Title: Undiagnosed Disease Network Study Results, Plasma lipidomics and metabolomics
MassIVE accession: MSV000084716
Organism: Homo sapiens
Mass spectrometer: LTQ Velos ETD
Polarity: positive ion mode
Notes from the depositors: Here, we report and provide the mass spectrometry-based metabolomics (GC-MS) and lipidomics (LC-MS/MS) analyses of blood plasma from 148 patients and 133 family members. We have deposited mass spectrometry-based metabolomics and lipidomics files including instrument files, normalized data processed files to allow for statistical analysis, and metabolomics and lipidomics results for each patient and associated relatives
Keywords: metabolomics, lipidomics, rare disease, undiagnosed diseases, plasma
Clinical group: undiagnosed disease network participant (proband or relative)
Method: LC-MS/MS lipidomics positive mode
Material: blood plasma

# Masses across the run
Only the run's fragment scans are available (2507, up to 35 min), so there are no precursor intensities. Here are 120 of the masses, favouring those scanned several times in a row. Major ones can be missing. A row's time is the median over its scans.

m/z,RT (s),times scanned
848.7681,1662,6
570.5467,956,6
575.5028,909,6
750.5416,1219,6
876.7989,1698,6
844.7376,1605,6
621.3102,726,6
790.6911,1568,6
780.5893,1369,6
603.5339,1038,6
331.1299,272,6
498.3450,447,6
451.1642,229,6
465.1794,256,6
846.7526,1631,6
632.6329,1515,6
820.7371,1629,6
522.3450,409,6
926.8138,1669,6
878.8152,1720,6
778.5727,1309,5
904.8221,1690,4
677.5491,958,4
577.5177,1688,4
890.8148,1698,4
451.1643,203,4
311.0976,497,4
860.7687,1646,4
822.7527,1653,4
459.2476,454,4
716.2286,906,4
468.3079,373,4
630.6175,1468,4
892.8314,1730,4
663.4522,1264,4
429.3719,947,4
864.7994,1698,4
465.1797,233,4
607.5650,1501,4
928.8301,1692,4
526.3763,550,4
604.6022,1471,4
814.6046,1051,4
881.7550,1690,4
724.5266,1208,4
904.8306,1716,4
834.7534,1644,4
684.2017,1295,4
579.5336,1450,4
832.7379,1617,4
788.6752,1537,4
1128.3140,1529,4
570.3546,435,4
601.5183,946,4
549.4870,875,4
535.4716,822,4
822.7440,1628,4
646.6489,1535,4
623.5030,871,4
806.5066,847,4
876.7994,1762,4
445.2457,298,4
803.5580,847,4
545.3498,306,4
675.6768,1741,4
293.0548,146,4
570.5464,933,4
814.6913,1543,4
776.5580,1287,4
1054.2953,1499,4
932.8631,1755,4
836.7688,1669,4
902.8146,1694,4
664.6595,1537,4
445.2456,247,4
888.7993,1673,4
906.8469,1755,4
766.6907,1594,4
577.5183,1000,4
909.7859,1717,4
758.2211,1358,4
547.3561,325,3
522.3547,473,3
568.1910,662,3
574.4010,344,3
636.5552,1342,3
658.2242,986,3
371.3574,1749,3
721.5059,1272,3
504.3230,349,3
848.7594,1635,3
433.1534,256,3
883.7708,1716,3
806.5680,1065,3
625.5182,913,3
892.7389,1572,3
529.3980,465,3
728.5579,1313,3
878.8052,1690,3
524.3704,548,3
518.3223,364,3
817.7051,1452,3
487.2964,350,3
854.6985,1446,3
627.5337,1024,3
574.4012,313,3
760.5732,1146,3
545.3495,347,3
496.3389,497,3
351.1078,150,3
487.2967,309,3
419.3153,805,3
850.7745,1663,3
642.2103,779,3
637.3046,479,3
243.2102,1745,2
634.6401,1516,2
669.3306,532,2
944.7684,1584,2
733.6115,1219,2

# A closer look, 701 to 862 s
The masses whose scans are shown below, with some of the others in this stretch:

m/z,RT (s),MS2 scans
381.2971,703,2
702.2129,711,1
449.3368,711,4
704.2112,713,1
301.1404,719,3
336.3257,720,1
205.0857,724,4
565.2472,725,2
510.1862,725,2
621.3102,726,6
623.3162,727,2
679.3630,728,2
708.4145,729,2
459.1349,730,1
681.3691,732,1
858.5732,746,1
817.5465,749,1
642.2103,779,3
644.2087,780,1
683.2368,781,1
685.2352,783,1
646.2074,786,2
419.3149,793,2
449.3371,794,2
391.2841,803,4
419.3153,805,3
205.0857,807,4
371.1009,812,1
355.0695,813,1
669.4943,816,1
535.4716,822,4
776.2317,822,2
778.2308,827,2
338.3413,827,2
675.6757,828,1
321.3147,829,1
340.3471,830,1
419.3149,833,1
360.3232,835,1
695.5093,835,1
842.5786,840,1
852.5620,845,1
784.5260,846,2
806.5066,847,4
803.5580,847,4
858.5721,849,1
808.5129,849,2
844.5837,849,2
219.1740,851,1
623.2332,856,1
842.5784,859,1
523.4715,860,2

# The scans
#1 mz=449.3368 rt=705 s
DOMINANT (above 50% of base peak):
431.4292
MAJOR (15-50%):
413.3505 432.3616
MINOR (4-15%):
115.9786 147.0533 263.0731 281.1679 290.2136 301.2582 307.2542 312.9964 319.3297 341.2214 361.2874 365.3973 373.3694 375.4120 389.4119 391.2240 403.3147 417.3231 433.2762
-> Tentative composition C26H45N2O4+. A better scan would help confirm this. Much of the strong signal is not assigned to this ion.

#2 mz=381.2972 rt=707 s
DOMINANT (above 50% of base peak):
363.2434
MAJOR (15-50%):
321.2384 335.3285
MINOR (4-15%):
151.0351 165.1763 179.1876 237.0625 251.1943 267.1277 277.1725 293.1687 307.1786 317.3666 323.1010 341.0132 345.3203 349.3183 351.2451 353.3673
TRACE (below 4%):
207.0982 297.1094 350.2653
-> Tentative composition C21H42NaO4+. A better scan would help confirm this. Much of the strong signal is not assigned to this ion.

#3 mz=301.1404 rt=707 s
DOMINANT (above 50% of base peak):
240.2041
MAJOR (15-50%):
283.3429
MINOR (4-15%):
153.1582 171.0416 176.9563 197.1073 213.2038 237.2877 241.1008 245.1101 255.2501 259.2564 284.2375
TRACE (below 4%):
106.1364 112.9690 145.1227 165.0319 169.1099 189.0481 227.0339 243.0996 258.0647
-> The ion is C16H22NaO4+. A better scan would help confirm this. Much of the strong signal is not assigned to this ion.

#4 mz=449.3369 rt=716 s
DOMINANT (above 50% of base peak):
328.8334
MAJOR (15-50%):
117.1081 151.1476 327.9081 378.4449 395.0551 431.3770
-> Tentative composition C26H45N2O4+. A better scan would help confirm this.

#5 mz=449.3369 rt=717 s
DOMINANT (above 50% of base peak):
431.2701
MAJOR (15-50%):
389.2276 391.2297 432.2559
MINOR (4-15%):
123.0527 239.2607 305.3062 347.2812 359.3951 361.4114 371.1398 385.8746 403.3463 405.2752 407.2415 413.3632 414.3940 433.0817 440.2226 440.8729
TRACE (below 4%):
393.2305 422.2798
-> Tentative composition C26H45N2O4+. A better scan would help confirm this. Much of the strong signal is not assigned to this ion.

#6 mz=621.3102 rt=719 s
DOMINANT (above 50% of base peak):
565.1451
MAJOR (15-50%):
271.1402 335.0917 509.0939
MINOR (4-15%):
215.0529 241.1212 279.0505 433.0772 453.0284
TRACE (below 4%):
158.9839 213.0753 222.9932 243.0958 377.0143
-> The ion is C33H51O7P2+. A better scan would help confirm this. Much of the strong signal is not assigned to this ion.

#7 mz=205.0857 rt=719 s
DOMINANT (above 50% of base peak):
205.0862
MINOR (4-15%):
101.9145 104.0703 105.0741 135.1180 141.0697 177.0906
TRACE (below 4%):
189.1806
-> Tentative composition C12H13O3+.

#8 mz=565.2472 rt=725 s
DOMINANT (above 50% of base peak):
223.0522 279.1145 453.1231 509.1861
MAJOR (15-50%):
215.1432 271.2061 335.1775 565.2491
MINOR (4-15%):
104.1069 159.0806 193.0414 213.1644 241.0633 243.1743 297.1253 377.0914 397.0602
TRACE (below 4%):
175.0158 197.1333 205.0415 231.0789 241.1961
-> Tentative composition C29H43O7P2+. Confidence 0.58.
Peak formulas, by exact mass: 159.0806 = C11H11O+; 213.1644 = C16H21+; 215.1432 = C15H19O+; 223.0522 = C11H12O3P+; 241.0633 = C11H14O4P+; 243.1743 = C17H23O+; 271.2061 = C19H27O+; 279.1145 = C15H20O3P+; 297.1253 = C15H22O4P+; 335.1775 = C19H28O3P+; 377.0914 = C15H23O7P2+; 397.0602 = C17H19O7P2+; 453.1231 = C21H27O7P2+; 509.1861 = C25H35O7P2+ (C4H8 lost); 565.2491 = C29H43O7P2+ (precursor)

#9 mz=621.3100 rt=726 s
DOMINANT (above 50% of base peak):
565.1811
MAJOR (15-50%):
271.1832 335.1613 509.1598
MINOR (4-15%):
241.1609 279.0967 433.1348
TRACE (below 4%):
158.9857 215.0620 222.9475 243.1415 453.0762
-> The ion is C33H51O7P2+. A better scan would help confirm this. Much of the strong signal is not assigned to this ion.

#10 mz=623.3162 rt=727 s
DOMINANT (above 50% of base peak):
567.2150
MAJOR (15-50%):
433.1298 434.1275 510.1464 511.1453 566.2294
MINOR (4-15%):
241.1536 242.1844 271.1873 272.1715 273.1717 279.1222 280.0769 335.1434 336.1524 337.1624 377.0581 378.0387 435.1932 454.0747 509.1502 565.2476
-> Tentative composition C33H51O7P2+. What was isolated is the M+2 isotope of that ion.

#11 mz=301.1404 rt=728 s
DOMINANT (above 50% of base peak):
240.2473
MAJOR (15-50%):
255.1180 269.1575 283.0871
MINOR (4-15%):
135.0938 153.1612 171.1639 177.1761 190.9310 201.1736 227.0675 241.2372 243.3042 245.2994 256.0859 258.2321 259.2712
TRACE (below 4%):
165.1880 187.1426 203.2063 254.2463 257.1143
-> The ion is C16H22NaO4+. A better scan would help confirm this. Much of the strong signal is not assigned to this ion.

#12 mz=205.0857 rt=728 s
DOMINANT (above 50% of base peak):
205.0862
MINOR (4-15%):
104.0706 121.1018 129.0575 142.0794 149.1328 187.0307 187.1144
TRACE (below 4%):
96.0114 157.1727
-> Tentative composition C12H13O3+. A better scan would help confirm this.

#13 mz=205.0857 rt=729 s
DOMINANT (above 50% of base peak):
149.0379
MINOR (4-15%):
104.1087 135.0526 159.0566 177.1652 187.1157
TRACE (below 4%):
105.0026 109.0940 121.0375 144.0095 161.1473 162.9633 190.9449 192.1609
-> Ion C12H13O3+, likely [M+H]+ of C12H12O3; structure open.

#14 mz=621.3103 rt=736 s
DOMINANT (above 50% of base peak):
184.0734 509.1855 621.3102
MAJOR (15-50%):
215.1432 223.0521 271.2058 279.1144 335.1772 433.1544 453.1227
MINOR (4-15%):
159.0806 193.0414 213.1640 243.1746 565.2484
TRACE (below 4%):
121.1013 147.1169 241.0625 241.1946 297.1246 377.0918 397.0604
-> Ranked ion formulas (unconfirmed): C33H51O7P2+ 0.10. Neutral losses: C4H8 to 565.2484.

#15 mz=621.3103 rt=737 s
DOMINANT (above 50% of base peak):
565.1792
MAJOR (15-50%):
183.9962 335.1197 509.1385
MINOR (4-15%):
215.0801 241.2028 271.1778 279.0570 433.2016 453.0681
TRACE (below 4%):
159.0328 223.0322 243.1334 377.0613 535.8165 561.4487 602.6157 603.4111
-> The ion is C33H51O7P2+. A better scan would help confirm this. Much of the strong signal is not assigned to this ion.

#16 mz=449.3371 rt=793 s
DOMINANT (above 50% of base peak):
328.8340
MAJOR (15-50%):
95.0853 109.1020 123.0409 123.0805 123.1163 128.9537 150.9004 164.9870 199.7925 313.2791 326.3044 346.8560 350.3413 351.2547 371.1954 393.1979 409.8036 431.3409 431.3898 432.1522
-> Tentative composition C26H45N2O4+. A better scan would help confirm this.

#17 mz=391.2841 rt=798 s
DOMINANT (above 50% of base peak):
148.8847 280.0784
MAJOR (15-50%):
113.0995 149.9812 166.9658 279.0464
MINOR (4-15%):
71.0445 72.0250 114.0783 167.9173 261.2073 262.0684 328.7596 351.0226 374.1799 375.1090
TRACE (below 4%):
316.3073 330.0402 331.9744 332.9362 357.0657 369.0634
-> Tentative composition C24H39O4+. A better scan would help confirm this. Much of the strong signal is not assigned to this ion.

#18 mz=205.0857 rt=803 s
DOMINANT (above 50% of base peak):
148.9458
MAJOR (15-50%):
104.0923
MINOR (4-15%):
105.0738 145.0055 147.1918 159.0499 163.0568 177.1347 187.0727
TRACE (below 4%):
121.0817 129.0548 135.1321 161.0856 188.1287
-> Tentative composition C12H13O3+. A better scan would help confirm this. Much of the strong signal is not assigned to this ion.

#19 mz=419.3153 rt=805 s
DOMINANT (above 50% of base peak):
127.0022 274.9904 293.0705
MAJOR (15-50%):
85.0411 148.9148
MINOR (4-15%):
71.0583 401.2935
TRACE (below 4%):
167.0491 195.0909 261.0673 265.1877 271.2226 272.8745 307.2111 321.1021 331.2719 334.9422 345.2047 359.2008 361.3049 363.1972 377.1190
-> The ion is C26H43O4+. A better scan would help confirm this. Much of the strong signal is not assigned to this ion.

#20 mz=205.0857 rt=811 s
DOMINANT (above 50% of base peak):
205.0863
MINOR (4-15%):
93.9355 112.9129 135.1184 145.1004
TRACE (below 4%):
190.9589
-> The ion is C12H13O3+. A better scan would help confirm this.

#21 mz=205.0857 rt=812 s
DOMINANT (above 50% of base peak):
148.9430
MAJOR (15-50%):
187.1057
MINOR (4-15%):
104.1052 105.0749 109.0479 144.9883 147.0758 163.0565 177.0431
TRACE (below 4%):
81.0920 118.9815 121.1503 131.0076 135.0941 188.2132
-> The ion is C12H13O3+. A better scan would help confirm this. Much of the strong signal is not assigned to this ion.

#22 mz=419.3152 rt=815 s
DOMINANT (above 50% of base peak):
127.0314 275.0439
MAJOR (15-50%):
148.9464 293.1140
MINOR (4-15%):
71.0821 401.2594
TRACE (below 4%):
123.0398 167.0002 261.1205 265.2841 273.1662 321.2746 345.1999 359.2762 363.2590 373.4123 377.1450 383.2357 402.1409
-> The ion is C26H43O4+. A better scan would help confirm this. Much of the strong signal is not assigned to this ion.

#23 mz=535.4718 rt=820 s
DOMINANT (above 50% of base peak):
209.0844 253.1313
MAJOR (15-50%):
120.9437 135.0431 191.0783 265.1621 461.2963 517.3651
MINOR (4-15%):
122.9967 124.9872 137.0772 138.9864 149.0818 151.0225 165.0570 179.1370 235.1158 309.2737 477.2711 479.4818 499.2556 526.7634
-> The ion is C34H63O4+. A better scan would help confirm this. Much of the strong signal is not assigned to this ion.

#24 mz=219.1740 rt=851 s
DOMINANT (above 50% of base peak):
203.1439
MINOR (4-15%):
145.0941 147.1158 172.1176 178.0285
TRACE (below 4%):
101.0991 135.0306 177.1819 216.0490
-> The ion is C15H23O+. Confidence 0.91.
Peak formulas, by exact mass: 203.1439 = C14H19O+ (CH4 lost)

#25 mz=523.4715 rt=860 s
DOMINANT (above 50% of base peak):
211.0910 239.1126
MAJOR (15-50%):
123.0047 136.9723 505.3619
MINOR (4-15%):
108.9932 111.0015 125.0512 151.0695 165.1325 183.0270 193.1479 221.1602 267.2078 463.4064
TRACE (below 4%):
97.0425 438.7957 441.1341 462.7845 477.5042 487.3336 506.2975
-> The ion is C33H63O4+. A better scan would help confirm this. Much of the strong signal is not assigned to this ion.

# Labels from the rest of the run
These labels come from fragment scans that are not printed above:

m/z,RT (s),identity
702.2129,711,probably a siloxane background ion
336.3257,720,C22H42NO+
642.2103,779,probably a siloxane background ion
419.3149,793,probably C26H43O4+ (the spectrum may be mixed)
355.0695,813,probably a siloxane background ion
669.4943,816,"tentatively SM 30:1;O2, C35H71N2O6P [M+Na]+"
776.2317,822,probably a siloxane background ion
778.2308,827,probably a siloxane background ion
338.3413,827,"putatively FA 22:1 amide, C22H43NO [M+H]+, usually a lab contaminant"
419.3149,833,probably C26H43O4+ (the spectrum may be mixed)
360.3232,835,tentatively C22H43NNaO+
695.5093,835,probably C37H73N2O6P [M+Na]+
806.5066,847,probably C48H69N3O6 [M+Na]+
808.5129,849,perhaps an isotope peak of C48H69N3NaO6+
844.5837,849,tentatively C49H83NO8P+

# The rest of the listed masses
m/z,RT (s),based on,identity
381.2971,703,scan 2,tentatively C21H42NaO4+ (the spectrum may be mixed)
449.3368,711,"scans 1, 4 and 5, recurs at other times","tentatively C26H45N2O4+ (the spectrum may be mixed) (perhaps background, or a peak's tail)"
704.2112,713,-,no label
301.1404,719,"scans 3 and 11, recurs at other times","probably C16H22NaO4+ (the spectrum may be mixed) (perhaps background, or a peak's tail)"
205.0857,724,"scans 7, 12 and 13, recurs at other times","probably C12H12O3 [M+H]+ (perhaps background, or a peak's tail)"
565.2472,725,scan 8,tentatively C29H43O7P2+
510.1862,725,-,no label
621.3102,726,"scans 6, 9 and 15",probably C33H51O7P2+ (the spectrum may be mixed)
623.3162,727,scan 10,perhaps an isotope peak of C33H51O7P2+
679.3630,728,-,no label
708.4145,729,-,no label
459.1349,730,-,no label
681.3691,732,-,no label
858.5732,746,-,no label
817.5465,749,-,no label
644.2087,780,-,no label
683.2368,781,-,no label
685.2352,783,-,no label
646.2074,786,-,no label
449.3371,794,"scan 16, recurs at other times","tentatively C26H45N2O4+ (perhaps background, or a peak's tail)"
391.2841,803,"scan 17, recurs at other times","tentatively C24H39O4+ (the spectrum may be mixed) (perhaps background, or a peak's tail)"
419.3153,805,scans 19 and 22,probably C26H43O4+ (the spectrum may be mixed)
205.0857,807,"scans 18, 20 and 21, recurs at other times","tentatively C12H13O3+ (the spectrum may be mixed) (perhaps background, or a peak's tail)"
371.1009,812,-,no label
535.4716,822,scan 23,probably C34H63O4+ (the spectrum may be mixed)
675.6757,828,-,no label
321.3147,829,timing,"probably [M+H-NH3]+ of the molecule that gives 338.3413 (putatively FA 22:1 amide), usually a lab contaminant"
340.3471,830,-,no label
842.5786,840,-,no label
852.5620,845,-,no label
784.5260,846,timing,probably [M+H]+ of the molecule that gives 806.5066 (C48H69N3O6)
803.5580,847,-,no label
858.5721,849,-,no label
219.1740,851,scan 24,C15H23O+
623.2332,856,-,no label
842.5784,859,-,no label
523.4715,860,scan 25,probably C33H63O4+ (the spectrum may be mixed)

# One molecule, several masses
- At 827 s, 2 masses probably come from one molecule, putatively FA 22:1 amide (C22H43NO), usually a lab contaminant: 338.3413 [M+H]+ and 321.3147 [M+H-NH3]+.
- At 847 s, 2 masses probably come from one molecule, C48H69N3O6: 806.5066 [M+Na]+ and 784.5260 [M+H]+.